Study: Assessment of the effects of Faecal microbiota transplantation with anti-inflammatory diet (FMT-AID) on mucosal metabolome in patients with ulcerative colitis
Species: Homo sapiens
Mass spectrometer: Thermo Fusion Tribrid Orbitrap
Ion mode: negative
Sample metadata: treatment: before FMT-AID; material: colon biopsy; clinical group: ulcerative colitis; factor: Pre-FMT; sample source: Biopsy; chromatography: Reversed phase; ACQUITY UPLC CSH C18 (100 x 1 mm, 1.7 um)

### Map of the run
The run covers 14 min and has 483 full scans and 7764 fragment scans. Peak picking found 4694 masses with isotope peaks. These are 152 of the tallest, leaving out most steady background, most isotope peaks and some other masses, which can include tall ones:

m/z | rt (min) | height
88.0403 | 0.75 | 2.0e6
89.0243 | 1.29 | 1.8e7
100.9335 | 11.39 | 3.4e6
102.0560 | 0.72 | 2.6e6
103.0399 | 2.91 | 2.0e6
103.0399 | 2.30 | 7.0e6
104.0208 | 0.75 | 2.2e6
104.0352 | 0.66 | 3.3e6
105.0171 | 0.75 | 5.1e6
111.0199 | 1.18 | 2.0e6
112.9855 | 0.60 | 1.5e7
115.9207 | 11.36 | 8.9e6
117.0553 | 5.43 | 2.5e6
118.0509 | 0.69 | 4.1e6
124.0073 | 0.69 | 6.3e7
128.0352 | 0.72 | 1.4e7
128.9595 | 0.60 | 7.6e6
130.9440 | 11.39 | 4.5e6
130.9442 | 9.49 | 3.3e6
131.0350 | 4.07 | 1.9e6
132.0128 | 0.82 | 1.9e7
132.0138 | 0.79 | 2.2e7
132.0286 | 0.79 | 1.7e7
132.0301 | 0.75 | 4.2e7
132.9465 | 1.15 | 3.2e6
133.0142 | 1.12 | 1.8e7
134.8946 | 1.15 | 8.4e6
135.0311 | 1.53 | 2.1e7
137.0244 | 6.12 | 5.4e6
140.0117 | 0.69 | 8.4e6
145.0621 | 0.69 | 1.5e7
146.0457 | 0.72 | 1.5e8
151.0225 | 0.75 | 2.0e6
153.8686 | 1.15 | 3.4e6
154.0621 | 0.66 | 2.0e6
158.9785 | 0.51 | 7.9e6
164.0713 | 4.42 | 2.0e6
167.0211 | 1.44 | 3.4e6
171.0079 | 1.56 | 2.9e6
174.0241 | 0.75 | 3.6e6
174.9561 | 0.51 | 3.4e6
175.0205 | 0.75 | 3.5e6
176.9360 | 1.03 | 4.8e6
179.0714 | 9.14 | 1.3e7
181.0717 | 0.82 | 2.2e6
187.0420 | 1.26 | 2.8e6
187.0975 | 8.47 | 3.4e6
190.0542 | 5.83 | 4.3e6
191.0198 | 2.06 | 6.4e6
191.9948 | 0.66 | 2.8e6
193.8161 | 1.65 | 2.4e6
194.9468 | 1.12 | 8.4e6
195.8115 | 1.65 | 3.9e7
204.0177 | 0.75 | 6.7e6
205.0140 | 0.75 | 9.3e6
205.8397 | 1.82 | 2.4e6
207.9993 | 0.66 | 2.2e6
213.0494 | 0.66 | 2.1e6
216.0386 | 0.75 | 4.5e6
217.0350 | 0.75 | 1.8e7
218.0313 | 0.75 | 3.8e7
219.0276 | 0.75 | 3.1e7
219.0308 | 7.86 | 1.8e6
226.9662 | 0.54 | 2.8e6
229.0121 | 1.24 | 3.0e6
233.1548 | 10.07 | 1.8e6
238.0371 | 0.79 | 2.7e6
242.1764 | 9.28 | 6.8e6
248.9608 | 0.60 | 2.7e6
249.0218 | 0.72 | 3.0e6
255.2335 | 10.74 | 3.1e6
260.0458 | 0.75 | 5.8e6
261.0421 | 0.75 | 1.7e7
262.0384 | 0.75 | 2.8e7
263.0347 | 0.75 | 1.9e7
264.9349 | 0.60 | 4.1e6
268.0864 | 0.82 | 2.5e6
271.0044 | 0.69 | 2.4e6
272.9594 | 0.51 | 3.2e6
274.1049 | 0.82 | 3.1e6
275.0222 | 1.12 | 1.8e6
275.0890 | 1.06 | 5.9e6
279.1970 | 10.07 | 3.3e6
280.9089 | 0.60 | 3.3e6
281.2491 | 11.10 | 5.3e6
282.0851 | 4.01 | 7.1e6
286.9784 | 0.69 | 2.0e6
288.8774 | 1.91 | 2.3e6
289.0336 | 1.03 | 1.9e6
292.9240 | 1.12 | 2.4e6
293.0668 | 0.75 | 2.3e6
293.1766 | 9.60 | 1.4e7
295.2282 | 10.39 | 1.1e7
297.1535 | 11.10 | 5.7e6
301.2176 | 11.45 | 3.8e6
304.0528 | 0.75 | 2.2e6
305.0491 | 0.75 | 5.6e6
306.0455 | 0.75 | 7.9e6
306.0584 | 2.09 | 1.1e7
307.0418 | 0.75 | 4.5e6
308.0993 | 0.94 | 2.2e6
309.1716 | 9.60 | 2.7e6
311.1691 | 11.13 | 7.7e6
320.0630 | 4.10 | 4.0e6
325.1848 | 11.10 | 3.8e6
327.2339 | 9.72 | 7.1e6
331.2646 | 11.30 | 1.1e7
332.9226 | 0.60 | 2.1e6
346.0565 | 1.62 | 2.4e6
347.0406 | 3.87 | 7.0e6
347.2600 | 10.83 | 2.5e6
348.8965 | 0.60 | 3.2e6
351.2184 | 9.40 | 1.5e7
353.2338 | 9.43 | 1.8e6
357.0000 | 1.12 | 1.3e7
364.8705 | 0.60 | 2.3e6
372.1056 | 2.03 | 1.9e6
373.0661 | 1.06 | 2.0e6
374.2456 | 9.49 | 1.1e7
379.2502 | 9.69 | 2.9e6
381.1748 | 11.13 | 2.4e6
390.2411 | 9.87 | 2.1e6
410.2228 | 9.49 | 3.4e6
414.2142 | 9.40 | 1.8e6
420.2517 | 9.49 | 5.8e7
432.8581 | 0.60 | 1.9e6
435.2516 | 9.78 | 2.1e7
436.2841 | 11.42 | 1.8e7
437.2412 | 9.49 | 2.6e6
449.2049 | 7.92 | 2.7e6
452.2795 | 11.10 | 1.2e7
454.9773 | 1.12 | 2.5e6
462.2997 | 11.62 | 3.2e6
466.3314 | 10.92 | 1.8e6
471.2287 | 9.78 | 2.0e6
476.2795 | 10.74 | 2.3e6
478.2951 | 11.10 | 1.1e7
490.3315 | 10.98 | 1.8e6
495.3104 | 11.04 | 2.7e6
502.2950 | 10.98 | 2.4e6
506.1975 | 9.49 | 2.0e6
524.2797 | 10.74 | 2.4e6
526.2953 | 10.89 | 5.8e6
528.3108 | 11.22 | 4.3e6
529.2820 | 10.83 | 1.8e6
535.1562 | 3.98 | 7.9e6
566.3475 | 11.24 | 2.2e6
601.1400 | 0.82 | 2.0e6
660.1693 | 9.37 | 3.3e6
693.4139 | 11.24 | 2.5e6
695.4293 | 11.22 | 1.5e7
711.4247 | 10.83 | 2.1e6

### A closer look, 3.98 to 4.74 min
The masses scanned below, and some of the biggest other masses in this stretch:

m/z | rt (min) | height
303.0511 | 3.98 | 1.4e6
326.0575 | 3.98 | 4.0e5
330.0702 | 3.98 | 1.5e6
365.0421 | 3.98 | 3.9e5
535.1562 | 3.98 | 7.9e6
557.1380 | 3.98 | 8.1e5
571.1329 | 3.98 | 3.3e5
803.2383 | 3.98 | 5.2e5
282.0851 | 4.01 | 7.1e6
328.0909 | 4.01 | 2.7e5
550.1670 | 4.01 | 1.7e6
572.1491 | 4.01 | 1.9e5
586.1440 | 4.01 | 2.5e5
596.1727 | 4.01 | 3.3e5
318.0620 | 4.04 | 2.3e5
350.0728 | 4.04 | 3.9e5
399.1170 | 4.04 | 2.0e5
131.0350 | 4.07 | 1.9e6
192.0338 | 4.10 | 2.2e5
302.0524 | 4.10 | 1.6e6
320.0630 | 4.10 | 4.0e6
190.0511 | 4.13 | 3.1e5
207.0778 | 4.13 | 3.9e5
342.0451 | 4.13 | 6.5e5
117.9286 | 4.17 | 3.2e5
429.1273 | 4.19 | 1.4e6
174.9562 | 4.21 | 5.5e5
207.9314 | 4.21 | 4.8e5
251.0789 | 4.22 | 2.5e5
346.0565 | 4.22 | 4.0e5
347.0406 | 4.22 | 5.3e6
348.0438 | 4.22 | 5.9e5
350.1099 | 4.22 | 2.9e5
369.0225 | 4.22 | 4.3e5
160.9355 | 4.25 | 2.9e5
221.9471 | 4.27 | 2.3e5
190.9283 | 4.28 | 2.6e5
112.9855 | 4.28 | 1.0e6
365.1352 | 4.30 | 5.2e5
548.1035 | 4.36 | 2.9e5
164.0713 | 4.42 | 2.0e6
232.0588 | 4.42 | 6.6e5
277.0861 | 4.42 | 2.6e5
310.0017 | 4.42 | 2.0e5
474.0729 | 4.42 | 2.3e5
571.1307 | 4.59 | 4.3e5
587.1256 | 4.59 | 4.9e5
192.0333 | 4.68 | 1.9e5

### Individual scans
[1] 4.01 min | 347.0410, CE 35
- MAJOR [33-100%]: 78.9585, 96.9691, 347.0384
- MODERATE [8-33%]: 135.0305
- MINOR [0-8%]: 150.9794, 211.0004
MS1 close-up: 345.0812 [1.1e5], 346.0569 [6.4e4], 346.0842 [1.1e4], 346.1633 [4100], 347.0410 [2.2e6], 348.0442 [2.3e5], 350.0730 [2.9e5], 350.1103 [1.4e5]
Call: C10H13N4O8P, seen as [M-H]-. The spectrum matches Inosine-5'-monophosphate, O=c1[nH]cnc2c1ncn2C1OC(COP(=O)(O)O)C(O)C1O (MSI level 2).
Peak formulas, by exact mass:
  347.0384 C10H12N4O8P- (precursor)
  211.0004 C5H8O7P-
  150.9794 C3H4O5P-
  135.0305 C5H3N4O-
  96.9691 H2O4P- dihydrogen phosphate
  78.9585 O3P- metaphosphate

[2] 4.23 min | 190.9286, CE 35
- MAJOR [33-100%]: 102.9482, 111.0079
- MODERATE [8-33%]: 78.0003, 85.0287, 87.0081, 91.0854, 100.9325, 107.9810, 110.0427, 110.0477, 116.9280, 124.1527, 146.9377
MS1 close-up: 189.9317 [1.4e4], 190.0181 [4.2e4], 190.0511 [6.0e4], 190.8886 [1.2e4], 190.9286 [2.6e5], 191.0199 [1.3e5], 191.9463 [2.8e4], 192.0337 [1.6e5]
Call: Likely inorganic or metal-containing ion.

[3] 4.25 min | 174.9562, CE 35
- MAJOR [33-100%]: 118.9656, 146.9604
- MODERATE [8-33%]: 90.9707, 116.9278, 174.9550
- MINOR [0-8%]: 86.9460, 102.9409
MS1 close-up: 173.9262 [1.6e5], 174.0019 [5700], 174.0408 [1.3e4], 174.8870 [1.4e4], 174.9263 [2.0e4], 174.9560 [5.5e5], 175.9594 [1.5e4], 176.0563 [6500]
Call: Likely calcium adduct ion: CaC3H3O6-.

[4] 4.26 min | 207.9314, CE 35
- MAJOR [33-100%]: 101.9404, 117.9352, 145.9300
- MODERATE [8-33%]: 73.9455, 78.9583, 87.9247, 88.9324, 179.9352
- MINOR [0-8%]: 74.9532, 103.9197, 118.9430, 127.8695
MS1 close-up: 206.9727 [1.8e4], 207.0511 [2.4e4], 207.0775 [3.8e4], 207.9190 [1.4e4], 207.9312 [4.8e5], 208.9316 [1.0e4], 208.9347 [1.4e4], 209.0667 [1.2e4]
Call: Likely inorganic or metal-containing ion.

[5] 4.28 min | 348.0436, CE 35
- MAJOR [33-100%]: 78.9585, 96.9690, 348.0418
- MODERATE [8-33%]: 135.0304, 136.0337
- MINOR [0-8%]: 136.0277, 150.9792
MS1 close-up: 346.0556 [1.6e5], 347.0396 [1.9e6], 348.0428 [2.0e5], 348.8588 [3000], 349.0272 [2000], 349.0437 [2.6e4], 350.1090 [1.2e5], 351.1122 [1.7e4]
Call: [M-H]- of C10H13N4O8P, probably Inosine-5'-monophosphate, O=c1nc[nH]c2c1ncn2C1OC(COP(=O)(O)O)C(O)C1O. The selected precursor is its M+1 isotope peak.

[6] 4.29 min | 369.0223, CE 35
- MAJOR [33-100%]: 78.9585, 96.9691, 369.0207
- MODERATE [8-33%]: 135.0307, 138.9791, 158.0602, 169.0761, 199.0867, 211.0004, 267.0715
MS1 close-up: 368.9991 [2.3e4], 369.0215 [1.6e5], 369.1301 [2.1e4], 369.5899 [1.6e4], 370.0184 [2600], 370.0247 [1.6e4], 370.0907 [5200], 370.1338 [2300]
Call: This mass peaks at the same time as that of scan 1, and together they fit one molecule, C10H13N4O8P, as [M-H]- there and [M+Na-2H]- here. [M+Na-2H]- of C10H13N4O8P, probably Inosine-5'-monophosphate, O=c1nc[nH]c2c1ncn2C1OC(COP(=O)(O)O)C(O)C1O. This ion alone may not settle the call.
Peak formulas, by exact mass:
  369.0207 C10H11N4NaO8P- (precursor)
  267.0715 C10H11N4O5-
  211.0004 C5H8O7P-
  96.9691 H2O4P- dihydrogen phosphate
  78.9585 O3P- metaphosphate

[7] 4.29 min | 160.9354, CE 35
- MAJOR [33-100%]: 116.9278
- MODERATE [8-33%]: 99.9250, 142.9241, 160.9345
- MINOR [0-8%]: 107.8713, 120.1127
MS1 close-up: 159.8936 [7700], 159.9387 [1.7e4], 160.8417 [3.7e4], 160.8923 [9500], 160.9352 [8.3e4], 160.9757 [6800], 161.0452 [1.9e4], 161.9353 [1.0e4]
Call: Likely inorganic or metal-containing ion.

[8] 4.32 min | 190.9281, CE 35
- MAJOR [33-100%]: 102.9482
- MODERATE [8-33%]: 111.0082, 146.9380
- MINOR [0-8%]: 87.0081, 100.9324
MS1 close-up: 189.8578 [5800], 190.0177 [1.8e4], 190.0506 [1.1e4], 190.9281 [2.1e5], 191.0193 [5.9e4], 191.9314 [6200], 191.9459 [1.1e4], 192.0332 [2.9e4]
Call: Likely inorganic or metal-containing ion.

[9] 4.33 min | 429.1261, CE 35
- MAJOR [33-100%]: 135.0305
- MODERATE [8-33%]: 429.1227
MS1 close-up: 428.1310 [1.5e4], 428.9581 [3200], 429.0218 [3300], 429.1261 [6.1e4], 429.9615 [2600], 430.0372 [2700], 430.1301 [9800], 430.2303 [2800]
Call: C16H21N4O10-; most likely C16H22N4O10 as [M-H]-. No structure assigned. This scan alone may not settle the call.
Structure candidates for C16H22N4O10 [M-H]-, most likely first:
  O=c1[nH]cnc2c1ncn2C1OC(CO)C(OC2OC(CO)C(O)C(O)C2O)C1O: 12%
  other: 88%
Peak formulas, by exact mass:
  429.1227 C16H21N4O10- (precursor)
  135.0305 C5H3N4O-

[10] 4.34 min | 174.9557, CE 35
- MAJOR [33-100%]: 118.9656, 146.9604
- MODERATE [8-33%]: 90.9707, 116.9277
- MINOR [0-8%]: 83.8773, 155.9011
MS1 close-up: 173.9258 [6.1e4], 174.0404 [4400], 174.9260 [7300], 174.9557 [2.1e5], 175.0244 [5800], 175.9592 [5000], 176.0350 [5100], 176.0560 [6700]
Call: Likely calcium adduct ion: CaC3H3O6-.

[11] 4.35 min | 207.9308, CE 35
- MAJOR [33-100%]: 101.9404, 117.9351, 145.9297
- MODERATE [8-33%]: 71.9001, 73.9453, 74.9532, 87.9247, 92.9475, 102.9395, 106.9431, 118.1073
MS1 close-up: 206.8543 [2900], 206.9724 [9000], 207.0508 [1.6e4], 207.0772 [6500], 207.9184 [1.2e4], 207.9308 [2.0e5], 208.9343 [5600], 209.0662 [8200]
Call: Likely inorganic or metal-containing ion.

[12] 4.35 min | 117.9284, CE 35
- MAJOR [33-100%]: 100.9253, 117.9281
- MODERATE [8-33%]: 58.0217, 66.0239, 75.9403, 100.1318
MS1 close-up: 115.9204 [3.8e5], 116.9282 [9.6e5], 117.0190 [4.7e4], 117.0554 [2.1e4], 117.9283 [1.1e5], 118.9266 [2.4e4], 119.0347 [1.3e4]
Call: Likely inorganic or metal-containing ion. This scan alone may not settle the call.

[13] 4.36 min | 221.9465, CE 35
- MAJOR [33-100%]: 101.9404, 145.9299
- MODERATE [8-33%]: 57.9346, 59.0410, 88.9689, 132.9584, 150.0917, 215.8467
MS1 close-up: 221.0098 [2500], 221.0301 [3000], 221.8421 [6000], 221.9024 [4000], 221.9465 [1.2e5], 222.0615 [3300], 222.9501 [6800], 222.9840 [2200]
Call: Likely inorganic or metal-containing ion.

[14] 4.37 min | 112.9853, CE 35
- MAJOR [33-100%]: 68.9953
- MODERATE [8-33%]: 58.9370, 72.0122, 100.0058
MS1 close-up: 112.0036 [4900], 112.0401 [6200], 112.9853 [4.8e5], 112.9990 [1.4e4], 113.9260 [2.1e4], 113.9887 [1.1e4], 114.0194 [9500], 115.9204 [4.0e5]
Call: C2F3O2-; most likely C2HF3O2 as [M-H]-. No structure assigned. This scan alone may not settle the call.
Structure candidates for C2HF3O2 [M-H]-, most likely first:
  Trifluoroacetic acid, O=C(O)C(F)(F)F: 41%
  2,2-difluoro-2-hydroxyacetyl fluoride, O=C(F)C(O)(F)F: 16%
  difluoromethyl carbonofluoridate, O=C(F)OC(F)F: 3%
  other: 40%
Peak formulas, by exact mass:
  68.9953 CF3- (CO2 lost)

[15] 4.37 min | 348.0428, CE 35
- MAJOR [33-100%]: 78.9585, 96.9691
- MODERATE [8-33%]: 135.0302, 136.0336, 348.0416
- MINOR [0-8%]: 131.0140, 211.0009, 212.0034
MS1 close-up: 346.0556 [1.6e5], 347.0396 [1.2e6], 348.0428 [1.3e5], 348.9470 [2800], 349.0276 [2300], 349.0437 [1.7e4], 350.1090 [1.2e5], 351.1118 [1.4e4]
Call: [M-H]- of C10H13N4O8P, probably Inosine-5'-monophosphate, O=c1nc[nH]c2c1ncn2C1OC(COP(=O)(O)O)C(O)C1O. The selected precursor is its M+1 isotope peak.

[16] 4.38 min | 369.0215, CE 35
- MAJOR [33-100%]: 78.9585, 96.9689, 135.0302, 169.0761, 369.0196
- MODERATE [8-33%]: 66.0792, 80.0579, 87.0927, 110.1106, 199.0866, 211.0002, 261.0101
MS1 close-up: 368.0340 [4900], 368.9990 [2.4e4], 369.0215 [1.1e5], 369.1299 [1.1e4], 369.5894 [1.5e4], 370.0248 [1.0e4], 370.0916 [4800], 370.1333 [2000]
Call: This mass peaks at the same time as that of scan 1, and the two masses fit one molecule, C10H13N4O8P, as [M-H]- there and [M+Na-2H]- here. [M+Na-2H]- of C10H13N4O8P, probably Inosine-5'-monophosphate, O=c1nc[nH]c2c1ncn2C1OC(COP(=O)(O)O)C(O)C1O. Class: Purine nucleotides. This ion alone may not settle the call.
Peak formulas, by exact mass:
  369.0196 C10H11N4NaO8P- (precursor)
  211.0002 C5H8O7P-
  96.9689 H2O4P- dihydrogen phosphate
  78.9585 O3P- metaphosphate

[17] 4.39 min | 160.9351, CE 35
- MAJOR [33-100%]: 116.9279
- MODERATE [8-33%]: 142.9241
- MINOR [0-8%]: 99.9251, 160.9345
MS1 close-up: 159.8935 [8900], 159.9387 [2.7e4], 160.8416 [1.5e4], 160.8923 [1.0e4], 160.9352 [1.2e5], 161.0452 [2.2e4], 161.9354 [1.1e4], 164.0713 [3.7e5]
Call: Likely inorganic or metal-containing ion.

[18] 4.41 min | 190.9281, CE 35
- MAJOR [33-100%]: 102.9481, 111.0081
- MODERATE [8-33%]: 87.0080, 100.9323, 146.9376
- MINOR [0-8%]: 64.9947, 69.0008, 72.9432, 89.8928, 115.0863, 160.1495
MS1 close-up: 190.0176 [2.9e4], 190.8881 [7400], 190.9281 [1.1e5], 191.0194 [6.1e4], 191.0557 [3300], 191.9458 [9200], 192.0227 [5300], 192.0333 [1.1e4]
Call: Likely inorganic or metal-containing ion.

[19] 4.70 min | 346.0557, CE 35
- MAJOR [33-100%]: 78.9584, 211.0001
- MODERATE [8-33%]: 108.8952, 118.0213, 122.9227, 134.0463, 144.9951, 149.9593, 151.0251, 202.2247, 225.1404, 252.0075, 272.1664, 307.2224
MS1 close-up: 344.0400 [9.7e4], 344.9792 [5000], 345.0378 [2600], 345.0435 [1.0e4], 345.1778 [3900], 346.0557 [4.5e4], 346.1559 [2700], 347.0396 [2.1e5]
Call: [M-H]- of C10H14N5O7P; a weak lead is 3'-AMP, Nc1ncnc2c1ncn2C1OC(CO)C(OP(=O)(O)O)C1O or something close to it.
Peak formulas, by exact mass:
  211.0001 C5H8O7P-
  151.0251 C5H3N4O2-
  149.9593 C2HNO5P-
  134.0463 C5H4N5-
  78.9584 O3P-

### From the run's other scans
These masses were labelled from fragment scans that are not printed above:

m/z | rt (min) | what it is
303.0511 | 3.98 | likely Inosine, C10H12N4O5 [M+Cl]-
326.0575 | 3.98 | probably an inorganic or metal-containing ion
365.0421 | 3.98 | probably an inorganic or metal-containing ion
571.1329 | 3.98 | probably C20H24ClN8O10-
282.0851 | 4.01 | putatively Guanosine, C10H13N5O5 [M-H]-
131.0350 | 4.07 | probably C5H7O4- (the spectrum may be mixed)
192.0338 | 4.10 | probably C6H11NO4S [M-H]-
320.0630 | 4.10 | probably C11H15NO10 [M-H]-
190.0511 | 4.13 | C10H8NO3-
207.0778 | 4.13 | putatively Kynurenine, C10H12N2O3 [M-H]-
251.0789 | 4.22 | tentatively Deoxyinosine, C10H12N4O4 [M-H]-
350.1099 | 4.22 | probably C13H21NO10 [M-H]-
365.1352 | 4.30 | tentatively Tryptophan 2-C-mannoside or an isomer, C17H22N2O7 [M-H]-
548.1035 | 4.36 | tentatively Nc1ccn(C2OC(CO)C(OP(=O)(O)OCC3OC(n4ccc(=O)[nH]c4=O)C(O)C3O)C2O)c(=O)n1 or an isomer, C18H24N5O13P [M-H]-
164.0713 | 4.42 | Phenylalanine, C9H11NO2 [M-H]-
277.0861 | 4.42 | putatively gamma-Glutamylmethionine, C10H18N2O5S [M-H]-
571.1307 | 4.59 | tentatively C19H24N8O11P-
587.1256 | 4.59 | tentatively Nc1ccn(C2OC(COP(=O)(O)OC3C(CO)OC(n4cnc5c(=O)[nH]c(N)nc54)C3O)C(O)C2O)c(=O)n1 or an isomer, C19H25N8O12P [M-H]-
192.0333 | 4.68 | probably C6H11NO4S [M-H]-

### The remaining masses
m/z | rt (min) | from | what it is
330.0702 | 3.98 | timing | probably [M+NO3]- of the molecule that gives 303.0511 (likely Inosine)
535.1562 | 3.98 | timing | probably [2M-H]- of the molecule that gives 303.0511 (likely Inosine)
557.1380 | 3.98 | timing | probably [2M+Na-2H]- of the molecule that gives 303.0511 (likely Inosine)
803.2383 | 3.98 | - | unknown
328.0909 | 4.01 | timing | probably [M+HCOO]- of the molecule that gives 282.0851 (putatively Guanosine)
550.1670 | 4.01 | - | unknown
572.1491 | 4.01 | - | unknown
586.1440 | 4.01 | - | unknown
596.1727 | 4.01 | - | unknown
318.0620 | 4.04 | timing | probably [M+Cl]- of the molecule that gives 282.0851 (putatively Guanosine)
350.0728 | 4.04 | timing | probably [M-H+HCOONa]- of the molecule that gives 282.0851 (putatively Guanosine)
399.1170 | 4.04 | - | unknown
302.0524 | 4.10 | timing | probably [M-H-H2O]- of the molecule that gives 320.0630 (C11H15NO10)
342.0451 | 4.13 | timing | probably [M+Na-2H]- of the molecule that gives 320.0630 (C11H15NO10)
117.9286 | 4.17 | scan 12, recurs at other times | probably an inorganic or metal-containing ion (perhaps background, or a peak's tail)
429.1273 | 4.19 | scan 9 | probably C16H22N4O10 [M-H]-
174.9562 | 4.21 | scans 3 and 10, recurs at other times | probably a calcium adduct ion (perhaps background, or a peak's tail)
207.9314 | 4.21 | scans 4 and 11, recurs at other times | probably an inorganic or metal-containing ion (perhaps background, or a peak's tail)
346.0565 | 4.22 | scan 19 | tentatively 3'-AMP or an isomer, C10H14N5O7P [M-H]-
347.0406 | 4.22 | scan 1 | putatively Inosine-5'-monophosphate, C10H13N4O8P [M-H]-
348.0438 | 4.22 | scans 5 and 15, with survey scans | probably an isotope peak of 347.0406
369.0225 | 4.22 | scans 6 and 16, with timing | probably [M+Na-2H]- of the molecule that gives 347.0406 (putatively Inosine-5'-monophosphate)
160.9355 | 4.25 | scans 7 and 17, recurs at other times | probably an inorganic or metal-containing ion (perhaps background, or a peak's tail)
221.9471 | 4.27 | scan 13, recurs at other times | probably an inorganic or metal-containing ion (perhaps background, or a peak's tail)
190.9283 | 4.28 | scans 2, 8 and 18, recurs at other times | probably an inorganic or metal-containing ion (perhaps background, or a peak's tail)
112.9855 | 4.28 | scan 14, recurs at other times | probably C2HF3O2 [M-H]- (perhaps background, or a peak's tail)
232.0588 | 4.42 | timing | probably [M-H+HCOONa]- of the molecule that gives 164.0713 (Phenylalanine)
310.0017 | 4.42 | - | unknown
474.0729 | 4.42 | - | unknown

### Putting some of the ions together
- At 3.98 min, 4 masses probably come from one molecule, likely Inosine (C10H12N4O5): 303.0511 [M+Cl]-, 330.0702 [M+NO3]-, 535.1562 [2M-H]- and 557.1380 [2M+Na-2H]-.
- At 4.01 min, 4 masses probably come from one molecule, putatively Guanosine (C10H13N5O5): 282.0851 [M-H]-, 328.0909 [M+HCOO]-, 318.0620 [M+Cl]- and 350.0728 [M-H+HCOONa]-.
- At 4.10 min, 3 masses probably come from one molecule, C11H15NO10: 320.0630 [M-H]-, 342.0451 [M+Na-2H]- and 302.0524 [M-H-H2O]-.
- At 4.22 min, 2 masses probably come from one molecule, putatively Inosine-5'-monophosphate (C10H13N4O8P): 347.0406 [M-H]- and 369.0225 [M+Na-2H]-.
- At 4.42 min, 2 masses probably come from one molecule, Phenylalanine (C9H11NO2): 164.0713 [M-H]- and 232.0588 [M-H+HCOONa]-.